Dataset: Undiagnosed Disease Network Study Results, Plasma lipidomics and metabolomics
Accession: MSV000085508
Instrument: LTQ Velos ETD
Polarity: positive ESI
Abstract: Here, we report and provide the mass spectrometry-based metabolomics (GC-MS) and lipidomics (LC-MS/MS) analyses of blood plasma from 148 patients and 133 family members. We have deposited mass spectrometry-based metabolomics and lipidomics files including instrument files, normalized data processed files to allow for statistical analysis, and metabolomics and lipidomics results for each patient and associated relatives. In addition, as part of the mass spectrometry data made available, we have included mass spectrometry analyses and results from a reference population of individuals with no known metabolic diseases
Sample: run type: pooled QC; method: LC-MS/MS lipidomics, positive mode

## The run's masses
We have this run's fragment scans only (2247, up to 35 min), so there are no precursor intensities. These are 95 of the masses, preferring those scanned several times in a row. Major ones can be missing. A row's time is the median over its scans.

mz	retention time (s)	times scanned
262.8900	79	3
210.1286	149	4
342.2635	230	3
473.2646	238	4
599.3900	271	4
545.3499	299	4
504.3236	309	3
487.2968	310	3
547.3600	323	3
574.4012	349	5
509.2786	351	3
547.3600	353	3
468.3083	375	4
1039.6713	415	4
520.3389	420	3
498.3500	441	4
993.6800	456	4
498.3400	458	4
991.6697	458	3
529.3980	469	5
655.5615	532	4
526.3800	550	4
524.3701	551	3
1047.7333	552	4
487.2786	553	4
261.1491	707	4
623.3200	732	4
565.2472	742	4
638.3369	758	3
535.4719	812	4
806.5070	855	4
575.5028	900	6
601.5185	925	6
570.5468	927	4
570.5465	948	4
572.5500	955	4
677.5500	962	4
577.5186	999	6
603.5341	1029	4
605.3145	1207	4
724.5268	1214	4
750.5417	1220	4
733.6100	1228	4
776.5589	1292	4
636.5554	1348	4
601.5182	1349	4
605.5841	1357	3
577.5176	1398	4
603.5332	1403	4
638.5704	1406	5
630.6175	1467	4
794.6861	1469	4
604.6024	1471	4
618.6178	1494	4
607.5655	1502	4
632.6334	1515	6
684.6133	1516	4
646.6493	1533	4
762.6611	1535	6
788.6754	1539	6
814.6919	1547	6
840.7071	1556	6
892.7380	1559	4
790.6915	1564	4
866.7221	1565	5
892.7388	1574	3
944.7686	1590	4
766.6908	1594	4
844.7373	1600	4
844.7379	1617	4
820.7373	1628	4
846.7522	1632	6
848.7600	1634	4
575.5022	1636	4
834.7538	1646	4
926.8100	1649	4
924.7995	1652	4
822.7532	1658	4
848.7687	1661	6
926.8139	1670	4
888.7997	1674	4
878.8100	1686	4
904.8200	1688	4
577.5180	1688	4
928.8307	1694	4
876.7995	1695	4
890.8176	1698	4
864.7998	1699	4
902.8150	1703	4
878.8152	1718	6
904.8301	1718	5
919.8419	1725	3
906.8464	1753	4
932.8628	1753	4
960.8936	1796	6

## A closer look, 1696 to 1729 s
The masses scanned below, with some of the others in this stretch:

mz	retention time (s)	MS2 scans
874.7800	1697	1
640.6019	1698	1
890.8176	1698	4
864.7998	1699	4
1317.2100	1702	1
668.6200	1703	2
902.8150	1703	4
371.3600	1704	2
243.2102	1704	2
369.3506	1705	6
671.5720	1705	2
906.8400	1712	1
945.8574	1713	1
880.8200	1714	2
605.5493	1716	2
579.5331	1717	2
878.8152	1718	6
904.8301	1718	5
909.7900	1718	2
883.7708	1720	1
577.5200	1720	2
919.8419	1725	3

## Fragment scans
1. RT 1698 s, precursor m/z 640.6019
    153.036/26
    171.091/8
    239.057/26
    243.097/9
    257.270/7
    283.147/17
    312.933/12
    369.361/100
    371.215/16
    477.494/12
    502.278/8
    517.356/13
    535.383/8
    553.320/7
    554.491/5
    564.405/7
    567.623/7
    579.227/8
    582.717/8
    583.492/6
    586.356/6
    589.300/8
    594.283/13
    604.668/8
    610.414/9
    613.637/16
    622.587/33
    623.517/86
Ion formula probably C43H78NO2+.

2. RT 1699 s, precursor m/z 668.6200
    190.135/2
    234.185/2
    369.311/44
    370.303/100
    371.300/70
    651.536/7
Ion formula probably C41H82NO5+. This scan alone may not settle the call. Much of the strong signal is not assigned to this ion.

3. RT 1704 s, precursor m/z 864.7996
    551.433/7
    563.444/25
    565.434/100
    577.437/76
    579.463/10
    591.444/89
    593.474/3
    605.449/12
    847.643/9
Ion formula probably C54H106NO6+. This scan alone may not settle the call. Much of the strong signal is not assigned to this ion.

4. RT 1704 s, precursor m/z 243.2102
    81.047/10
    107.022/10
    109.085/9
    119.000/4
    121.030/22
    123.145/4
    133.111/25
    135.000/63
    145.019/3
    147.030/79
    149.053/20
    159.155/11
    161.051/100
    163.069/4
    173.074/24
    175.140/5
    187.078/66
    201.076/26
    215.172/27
Composition C18H27+; not identified further. This scan alone may not settle the call. Much of the strong signal is not assigned to this ion.

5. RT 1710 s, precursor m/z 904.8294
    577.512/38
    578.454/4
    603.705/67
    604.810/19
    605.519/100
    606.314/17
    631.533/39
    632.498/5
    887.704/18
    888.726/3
Ion formula probably C57H110NO6+.

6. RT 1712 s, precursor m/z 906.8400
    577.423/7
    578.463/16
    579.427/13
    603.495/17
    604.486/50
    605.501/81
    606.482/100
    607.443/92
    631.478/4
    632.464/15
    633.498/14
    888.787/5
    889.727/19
Composition C57H110NO6+; not identified further. The selected precursor is its M+2 isotope peak.

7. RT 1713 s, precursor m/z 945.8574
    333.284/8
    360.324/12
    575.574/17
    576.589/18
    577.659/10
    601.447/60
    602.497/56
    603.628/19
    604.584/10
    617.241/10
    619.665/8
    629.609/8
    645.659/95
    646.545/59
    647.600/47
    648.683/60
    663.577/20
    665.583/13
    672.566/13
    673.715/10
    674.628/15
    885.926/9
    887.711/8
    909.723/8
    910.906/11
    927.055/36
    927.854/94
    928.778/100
Ion formula probably C59H113N2O6+. This ion alone may not settle the call.

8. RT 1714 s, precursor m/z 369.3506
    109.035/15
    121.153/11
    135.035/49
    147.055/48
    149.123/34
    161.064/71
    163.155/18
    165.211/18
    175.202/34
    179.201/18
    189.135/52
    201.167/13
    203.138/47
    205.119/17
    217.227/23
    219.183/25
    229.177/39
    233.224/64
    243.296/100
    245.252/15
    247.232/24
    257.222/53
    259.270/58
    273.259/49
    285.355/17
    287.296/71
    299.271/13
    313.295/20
Composition C27H45+; not identified further. This scan alone may not settle the call. Much of the strong signal is not assigned to this ion.

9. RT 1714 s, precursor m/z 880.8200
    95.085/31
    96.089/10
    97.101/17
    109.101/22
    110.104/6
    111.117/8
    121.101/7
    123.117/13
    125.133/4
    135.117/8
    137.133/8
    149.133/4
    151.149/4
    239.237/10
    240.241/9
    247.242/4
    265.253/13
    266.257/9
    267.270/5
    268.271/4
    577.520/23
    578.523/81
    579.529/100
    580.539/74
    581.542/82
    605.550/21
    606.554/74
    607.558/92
Ion formula probably C55H108NO6+. The selected precursor is its M+2 isotope peak.

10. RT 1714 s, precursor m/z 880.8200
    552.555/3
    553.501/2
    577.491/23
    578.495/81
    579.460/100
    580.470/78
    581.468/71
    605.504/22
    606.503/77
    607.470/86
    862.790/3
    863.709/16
Ion formula probably C55H108NO6+. The selected precursor is its M+2 isotope peak.

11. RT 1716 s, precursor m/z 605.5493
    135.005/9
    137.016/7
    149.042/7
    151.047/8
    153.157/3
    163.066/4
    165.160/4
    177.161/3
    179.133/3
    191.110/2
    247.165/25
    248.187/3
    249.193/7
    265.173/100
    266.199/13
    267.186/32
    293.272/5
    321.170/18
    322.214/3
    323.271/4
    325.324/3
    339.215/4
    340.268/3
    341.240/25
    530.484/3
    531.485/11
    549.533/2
Composition C39H73O4+; not identified further. This scan alone may not settle the call. Much of the strong signal is not assigned to this ion.

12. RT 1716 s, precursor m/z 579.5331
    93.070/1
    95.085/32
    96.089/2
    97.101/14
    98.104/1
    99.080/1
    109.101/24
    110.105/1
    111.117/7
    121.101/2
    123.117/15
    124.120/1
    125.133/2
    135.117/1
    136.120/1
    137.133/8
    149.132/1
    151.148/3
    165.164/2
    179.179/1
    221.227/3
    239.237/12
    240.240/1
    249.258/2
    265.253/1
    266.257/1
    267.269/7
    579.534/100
Ion formula probably C37H71O4+.
Annotated peaks:
- 579.534 C37H71O4+ precursor
- 267.269 C18H35O+
- 249.258 C18H33+
- 239.237 C16H31O+
- 221.227 C16H29+
- 165.164 C12H21+
- 151.148 C11H19+
- 137.133 C10H17+
- 135.117 C10H15+
- 125.133 C9H17+
- 123.117 C9H15+
- 121.101 C9H13+
- 111.117 C8H15+
- 109.101 C8H13+
- 97.101 C7H13+
- 95.085 C7H11+

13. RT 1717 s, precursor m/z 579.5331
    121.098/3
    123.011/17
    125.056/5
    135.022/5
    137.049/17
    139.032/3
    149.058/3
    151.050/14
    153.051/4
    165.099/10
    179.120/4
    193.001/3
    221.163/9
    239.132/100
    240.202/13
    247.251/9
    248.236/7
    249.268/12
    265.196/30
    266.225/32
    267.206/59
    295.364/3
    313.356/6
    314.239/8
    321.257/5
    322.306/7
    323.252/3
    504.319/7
Composition C37H71O4+; not identified further. This scan alone may not settle the call. Much of the strong signal is not assigned to this ion.

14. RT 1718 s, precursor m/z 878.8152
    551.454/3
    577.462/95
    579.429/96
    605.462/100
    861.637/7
Ion formula probably C55H108NO6+. This scan alone may not settle the call. Much of the strong signal is not assigned to this ion.

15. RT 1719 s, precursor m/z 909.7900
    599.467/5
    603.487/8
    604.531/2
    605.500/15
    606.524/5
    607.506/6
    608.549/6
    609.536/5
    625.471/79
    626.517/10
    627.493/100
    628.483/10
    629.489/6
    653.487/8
Composition C57H106NaO6+; not identified further. This scan alone may not settle the call.

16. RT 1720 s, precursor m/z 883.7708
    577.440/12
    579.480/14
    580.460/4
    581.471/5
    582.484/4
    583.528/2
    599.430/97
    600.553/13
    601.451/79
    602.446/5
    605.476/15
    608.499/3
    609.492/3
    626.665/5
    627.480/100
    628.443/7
Ion formula probably C55H104NaO6+. This scan alone may not settle the call. Much of the strong signal is not assigned to this ion.

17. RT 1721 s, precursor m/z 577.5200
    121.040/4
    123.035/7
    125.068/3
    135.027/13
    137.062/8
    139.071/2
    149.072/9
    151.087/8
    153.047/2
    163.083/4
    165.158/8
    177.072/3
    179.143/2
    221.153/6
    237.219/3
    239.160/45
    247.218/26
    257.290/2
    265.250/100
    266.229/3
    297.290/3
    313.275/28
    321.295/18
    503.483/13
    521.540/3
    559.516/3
Composition C37H69O4+; not identified further. This scan alone may not settle the call. Much of the strong signal is not assigned to this ion.

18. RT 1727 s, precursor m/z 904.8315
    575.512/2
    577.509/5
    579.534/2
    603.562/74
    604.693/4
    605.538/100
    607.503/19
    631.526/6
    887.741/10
Ion formula probably C57H110NO6+.
Annotated peaks:
- 605.538 C38H71NO4+•

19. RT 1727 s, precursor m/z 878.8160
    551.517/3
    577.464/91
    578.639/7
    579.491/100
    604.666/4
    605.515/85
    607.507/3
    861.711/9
Ion formula probably C55H108NO6+. Much of the strong signal is not assigned to this ion.

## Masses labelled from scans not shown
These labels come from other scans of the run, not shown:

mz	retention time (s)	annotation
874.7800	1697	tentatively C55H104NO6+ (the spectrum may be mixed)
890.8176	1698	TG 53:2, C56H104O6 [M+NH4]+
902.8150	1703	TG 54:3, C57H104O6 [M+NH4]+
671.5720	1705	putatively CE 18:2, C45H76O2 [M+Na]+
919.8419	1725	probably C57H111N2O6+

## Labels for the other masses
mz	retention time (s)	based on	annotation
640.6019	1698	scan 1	tentatively C43H78NO2+
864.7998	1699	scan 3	tentatively C54H106NO6+ (the spectrum may be mixed)
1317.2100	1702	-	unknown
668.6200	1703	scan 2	tentatively C41H82NO5+ (the spectrum may be mixed)
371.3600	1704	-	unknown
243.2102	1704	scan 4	probably C18H27+ (the spectrum may be mixed)
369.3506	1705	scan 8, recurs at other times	probably C27H45+ (the spectrum may be mixed) (perhaps background, or a peak's tail)
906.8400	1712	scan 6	perhaps an isotope peak of C57H110NO6+
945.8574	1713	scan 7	tentatively C59H113N2O6+
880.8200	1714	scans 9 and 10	perhaps an isotope peak of C55H108NO6+
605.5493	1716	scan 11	probably C39H73O4+ (the spectrum may be mixed)
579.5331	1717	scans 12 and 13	tentatively C37H71O4+
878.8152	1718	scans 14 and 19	tentatively C55H108NO6+ (the spectrum may be mixed)
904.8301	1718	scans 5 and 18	tentatively C57H110NO6+
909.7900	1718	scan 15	probably C57H106NaO6+
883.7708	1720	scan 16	tentatively C55H104NaO6+ (the spectrum may be mixed)
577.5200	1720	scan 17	probably C37H69O4+ (the spectrum may be mixed)